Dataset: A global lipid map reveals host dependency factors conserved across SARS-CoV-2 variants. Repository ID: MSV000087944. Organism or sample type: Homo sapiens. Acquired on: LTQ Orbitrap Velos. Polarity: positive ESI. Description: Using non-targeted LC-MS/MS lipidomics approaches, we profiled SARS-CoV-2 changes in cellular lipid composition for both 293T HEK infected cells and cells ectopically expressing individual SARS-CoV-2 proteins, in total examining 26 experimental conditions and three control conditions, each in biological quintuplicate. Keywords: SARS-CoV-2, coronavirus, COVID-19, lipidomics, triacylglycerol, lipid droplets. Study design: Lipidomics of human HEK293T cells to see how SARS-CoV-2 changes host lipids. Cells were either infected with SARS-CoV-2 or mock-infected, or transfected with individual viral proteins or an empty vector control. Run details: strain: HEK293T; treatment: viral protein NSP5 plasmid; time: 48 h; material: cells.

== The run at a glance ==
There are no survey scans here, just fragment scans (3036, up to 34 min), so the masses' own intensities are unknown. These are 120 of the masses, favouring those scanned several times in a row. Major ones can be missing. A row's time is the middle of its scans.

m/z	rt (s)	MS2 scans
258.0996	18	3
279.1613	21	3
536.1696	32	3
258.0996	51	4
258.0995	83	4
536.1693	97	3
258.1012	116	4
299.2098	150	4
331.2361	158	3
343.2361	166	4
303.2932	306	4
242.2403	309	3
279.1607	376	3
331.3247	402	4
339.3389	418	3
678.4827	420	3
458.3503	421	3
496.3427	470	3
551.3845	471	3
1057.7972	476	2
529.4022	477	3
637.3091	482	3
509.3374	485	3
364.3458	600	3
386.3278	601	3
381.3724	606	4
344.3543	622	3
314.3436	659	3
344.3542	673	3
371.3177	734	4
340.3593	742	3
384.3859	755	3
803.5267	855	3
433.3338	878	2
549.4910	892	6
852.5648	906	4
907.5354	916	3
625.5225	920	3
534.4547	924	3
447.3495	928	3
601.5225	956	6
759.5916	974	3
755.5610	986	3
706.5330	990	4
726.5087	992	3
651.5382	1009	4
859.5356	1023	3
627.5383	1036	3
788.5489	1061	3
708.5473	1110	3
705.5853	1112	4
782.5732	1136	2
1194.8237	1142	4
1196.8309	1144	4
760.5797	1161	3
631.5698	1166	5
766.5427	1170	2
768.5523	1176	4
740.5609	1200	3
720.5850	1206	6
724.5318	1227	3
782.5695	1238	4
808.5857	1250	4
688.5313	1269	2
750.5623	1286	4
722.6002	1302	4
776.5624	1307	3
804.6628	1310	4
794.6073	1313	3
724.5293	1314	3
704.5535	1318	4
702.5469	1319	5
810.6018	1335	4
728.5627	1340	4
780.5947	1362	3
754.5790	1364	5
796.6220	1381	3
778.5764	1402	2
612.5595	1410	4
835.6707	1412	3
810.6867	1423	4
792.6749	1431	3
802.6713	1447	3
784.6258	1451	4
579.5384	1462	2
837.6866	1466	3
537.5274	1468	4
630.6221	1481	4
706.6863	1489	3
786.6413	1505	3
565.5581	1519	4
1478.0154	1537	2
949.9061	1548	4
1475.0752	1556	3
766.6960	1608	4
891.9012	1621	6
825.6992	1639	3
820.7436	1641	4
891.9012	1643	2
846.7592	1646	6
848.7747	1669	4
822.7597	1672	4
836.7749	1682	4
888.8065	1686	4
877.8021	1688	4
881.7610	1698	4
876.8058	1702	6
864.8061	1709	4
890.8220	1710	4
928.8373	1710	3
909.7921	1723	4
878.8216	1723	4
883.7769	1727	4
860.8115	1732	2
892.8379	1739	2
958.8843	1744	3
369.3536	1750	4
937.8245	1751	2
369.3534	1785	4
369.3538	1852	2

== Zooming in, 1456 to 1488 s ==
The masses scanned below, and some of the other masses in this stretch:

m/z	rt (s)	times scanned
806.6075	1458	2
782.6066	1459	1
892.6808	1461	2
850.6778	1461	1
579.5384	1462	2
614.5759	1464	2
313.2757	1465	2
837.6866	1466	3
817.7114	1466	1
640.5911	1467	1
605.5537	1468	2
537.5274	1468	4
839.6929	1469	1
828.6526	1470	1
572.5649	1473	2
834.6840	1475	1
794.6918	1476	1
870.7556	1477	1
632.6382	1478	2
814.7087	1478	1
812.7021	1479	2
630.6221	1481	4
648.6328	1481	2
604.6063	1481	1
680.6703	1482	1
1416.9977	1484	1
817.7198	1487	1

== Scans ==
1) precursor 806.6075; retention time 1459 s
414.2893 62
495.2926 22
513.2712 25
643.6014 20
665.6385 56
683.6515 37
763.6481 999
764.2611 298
Best ion formula, uncertain: C45H86NNaO7P+. This ion alone may not settle the call. Much of the strong signal is not assigned to this ion.

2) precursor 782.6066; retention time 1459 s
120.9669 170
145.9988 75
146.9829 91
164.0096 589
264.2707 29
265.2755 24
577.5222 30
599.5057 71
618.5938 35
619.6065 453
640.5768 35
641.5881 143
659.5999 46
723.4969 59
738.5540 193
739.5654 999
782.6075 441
Tentatively the lipid PE O-38:1 (C43H86NO7P, [M+Na]+).
Annotated peaks:
m/z 145.9988 C2H6NNaO3P+
m/z 146.9829 C2H5NaO4P+
m/z 164.0096 C2H8NNaO4P+
m/z 619.6065 C41H79O3+
m/z 641.5881 C41H78NaO3+
m/z 659.5999 C41H80NaO4+
m/z 739.5654 C41H81NaO7P+ loss of C2H5N
m/z 782.6075 C43H86NNaO7P+ (precursor)

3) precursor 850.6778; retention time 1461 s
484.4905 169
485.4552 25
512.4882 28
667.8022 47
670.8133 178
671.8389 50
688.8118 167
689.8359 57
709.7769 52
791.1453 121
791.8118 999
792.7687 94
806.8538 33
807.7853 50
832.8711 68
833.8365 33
Best ion formula, uncertain: C48H93NNaO9+. This ion alone may not settle the call.

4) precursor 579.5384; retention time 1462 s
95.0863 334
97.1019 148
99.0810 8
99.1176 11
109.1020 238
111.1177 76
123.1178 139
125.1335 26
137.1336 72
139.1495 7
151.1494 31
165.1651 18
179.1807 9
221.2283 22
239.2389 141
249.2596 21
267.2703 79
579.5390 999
Composition C37H71O4+; not identified further.
Annotated peaks:
m/z 95.0863 C7H11+
m/z 97.1019 C7H13+
m/z 109.1020 C8H13+
m/z 111.1177 C8H15+
m/z 123.1178 C9H15+
m/z 125.1335 C9H17+
m/z 137.1336 C10H17+
m/z 151.1494 C11H19+
m/z 165.1651 C12H21+
m/z 221.2283 C16H29+
m/z 239.2389 C16H31O+
m/z 249.2596 C18H33+
m/z 267.2703 C18H35O+
m/z 579.5390 C37H71O4+ (precursor)

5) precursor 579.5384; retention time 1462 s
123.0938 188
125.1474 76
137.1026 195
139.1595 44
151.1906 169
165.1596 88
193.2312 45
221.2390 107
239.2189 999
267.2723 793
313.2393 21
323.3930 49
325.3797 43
Composition C37H71O4+; not identified further. This scan alone may not settle the call. Much of the strong signal is not assigned to this ion.

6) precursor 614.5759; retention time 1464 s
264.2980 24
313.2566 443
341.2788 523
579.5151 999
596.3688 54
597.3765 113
Best ion formula, uncertain: C37H76NO5+. This scan alone may not settle the call. Much of the strong signal is not assigned to this ion.

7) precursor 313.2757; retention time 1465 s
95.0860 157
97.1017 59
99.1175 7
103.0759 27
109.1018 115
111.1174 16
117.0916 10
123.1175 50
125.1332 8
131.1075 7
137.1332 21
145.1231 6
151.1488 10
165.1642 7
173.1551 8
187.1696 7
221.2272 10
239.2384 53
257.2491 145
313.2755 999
Composition C19H37O3+; not identified further.
Annotated peaks:
m/z 95.0860 C7H11+
m/z 97.1017 C7H13+
m/z 99.1175 C7H15+
m/z 103.0759 C5H11O2+
m/z 109.1018 C8H13+
m/z 111.1174 C8H15+
m/z 117.0916 C6H13O2+
m/z 123.1175 C9H15+
m/z 125.1332 C9H17+
m/z 131.1075 C7H15O2+
m/z 137.1332 C10H17+
m/z 145.1231 C8H17O2+
m/z 151.1488 C11H19+
m/z 165.1642 C12H21+
m/z 173.1551 C10H21O2+
m/z 187.1696 C11H23O2+
m/z 221.2272 C16H29+ loss of C3H8O3
m/z 239.2384 C16H31O+ loss of C3H6O2
m/z 257.2491 C16H33O2+ loss of C3H4O
m/z 313.2755 C19H37O3+ (precursor)

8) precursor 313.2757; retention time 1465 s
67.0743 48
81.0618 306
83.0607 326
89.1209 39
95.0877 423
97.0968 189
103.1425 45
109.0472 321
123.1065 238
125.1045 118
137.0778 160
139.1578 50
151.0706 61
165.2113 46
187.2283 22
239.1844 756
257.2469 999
Composition C19H37O3+; not identified further. This scan alone may not settle the call. Much of the strong signal is not assigned to this ion.

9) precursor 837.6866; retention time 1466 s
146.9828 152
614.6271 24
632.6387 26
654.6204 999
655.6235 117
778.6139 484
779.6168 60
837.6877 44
Probably SM 42:1;O2, C47H95N2O6P, as [M+Na]+.
Annotated peaks:
m/z 146.9828 C2H5NaO4P+
m/z 778.6139 C44H86NNaO6P+ loss of C3H9N
m/z 837.6877 C47H95N2NaO6P+ (precursor)

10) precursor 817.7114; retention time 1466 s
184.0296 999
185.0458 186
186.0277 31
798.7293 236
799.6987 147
Best ion formula, uncertain: C47H96N2O6P+. What was isolated is the M+2 isotope of that ion.

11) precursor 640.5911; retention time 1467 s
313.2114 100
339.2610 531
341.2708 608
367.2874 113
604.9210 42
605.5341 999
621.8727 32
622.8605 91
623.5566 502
Composition C39H78NO5+; not identified further. This scan alone may not settle the call.

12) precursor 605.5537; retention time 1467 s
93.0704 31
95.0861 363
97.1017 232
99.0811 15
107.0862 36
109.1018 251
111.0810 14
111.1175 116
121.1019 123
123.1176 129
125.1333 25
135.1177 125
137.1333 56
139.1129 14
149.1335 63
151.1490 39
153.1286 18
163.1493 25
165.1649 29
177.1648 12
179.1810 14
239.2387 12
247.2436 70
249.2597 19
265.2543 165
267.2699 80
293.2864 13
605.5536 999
Ion C39H73O4+, likely [M+H-H2O]+ of C39H74O5; structure open.
Annotated peaks:
m/z 93.0704 C7H9+
m/z 95.0861 C7H11+
m/z 97.1017 C7H13+
m/z 107.0862 C8H11+
m/z 109.1018 C8H13+
m/z 111.1175 C8H15+
m/z 121.1019 C9H13+
m/z 123.1176 C9H15+
m/z 125.1333 C9H17+
m/z 135.1177 C10H15+
m/z 137.1333 C10H17+
m/z 149.1335 C11H17+
m/z 151.1490 C11H19+
m/z 153.1286 C10H17O+
m/z 163.1493 C12H19+
m/z 165.1649 C12H21+
m/z 247.2436 C18H31+
m/z 249.2597 C18H33+
m/z 265.2543 C18H33O+
m/z 267.2699 C18H35O+
m/z 605.5536 C39H73O4+ (precursor)

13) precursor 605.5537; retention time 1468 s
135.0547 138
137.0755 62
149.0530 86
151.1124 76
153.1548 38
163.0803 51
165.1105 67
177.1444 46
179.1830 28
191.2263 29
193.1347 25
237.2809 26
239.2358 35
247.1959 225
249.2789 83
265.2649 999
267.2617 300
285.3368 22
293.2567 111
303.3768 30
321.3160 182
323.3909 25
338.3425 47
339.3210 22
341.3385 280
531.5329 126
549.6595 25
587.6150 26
Composition C39H73O4+; not identified further. This scan alone may not settle the call. Much of the strong signal is not assigned to this ion.

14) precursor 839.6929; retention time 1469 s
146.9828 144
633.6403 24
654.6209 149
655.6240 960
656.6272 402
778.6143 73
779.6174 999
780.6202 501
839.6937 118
Best ion formula, uncertain: C47H95N2NaO6P+. What was isolated is the M+2 isotope of that ion.

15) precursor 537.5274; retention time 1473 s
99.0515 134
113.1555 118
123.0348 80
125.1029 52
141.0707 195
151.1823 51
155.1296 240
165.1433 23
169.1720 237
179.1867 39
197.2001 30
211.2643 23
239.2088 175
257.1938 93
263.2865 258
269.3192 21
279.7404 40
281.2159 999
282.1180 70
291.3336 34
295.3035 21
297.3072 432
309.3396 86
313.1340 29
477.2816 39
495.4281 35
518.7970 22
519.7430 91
Fragments with one fitting formula: 155.1296 C7H15N4+, 141.0707 C11H9+.

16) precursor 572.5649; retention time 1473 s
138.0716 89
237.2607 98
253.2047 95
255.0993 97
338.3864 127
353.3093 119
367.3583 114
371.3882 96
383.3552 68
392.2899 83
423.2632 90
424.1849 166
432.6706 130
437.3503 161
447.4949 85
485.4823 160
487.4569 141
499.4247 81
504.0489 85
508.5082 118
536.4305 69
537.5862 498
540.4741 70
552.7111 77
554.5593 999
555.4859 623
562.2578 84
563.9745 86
Best ion formula, uncertain: C35H74NO4+. This scan alone may not settle the call.

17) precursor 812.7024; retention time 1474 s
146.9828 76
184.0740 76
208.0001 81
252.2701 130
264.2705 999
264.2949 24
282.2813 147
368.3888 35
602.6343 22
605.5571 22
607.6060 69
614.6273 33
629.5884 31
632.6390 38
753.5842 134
Fragments are those of a hexosylceramide. Mass fits HexCer 18:1;O2/24:0, C48H93NO8, as [M+H]+.
Annotated peaks:
m/z 252.2701 C17H34N+
m/z 264.2705 C18H34N+
m/z 282.2813 C18H36NO+
m/z 607.6060 C40H79O3+

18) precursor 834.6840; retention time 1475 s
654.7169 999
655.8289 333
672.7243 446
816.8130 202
Appears at about the same time as scan 17, and together they fit one molecule, C48H93NO8, as [M+H]+ there and [M+Na]+ here. That would make the ion C48H93NNaO8+.

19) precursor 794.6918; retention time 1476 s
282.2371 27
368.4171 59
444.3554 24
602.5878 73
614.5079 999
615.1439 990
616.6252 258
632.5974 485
Best ion formula, uncertain: C48H92NO7+. This scan alone may not settle the call.

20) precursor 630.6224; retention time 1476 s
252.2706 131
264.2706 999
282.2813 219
ceramide; Cer 18:1;O2/24:1; C42H81NO3; [M+H-H2O]+.
Annotated peaks:
m/z 252.2706 C17H34N+
m/z 264.2706 C18H34N+
m/z 282.2813 C18H36NO+

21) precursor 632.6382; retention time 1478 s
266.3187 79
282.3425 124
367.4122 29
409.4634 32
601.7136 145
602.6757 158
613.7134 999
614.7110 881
Reads as inorganic or metal-containing ion.

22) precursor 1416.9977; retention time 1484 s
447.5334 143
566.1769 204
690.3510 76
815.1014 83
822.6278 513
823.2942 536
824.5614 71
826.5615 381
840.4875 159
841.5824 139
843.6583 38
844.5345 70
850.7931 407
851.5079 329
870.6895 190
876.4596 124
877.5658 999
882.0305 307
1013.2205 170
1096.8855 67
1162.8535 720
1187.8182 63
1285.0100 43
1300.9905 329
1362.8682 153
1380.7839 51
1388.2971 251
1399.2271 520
Best ion formula, uncertain: C77H144NO17P2+. Much of the strong signal is not assigned to this ion.

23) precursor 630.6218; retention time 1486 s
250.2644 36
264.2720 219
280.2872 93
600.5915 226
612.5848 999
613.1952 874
Best ion formula, uncertain: C42H80NO2+. This scan alone may not settle the call. Much of the strong signal is not assigned to this ion.

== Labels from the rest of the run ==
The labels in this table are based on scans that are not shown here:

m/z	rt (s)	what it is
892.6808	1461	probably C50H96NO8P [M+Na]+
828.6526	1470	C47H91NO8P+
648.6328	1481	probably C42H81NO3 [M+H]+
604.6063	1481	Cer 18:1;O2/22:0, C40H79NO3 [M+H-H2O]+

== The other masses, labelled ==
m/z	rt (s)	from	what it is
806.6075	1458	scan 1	tentatively C45H86NNaO7P+ (the spectrum may be mixed)
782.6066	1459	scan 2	tentatively PE O-38:1, C43H86NO7P [M+Na]+
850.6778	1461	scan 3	tentatively C48H93NNaO9+
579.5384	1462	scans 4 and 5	C37H71O4+
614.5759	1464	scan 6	tentatively C37H76NO5+ (the spectrum may be mixed)
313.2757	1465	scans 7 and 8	C19H37O3+
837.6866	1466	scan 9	likely SM 42:1;O2, C47H95N2O6P [M+Na]+
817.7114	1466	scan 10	perhaps an isotope peak of C47H96N2O6P+
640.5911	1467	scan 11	probably C39H78NO5+
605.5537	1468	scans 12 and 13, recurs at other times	probably C39H74O5 [M+H-H2O]+ (perhaps background, or a peak's tail)
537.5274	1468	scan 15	unassigned
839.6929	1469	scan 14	perhaps an isotope peak of C47H95N2NaO6P+
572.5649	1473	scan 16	tentatively C35H74NO4+
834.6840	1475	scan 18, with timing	probably [M+Na]+ of the molecule that gives 812.7021 (HexCer 18:1;O2/24:0)
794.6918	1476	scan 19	tentatively C48H92NO7+
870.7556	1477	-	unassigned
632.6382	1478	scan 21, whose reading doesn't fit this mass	unassigned
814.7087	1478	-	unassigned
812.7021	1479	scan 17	HexCer 18:1;O2/24:0, C48H93NO8 [M+H]+
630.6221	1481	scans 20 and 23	Cer 18:1;O2/24:1, C42H81NO3 [M+H-H2O]+
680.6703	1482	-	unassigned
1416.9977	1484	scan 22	tentatively C77H144NO17P2+ (the spectrum may be mixed)
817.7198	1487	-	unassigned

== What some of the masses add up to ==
- At 1479 s, 2 masses probably come from one molecule, HexCer 18:1;O2/24:0 (C48H93NO8): 812.7021 [M+H]+ and 834.6840 [M+Na]+.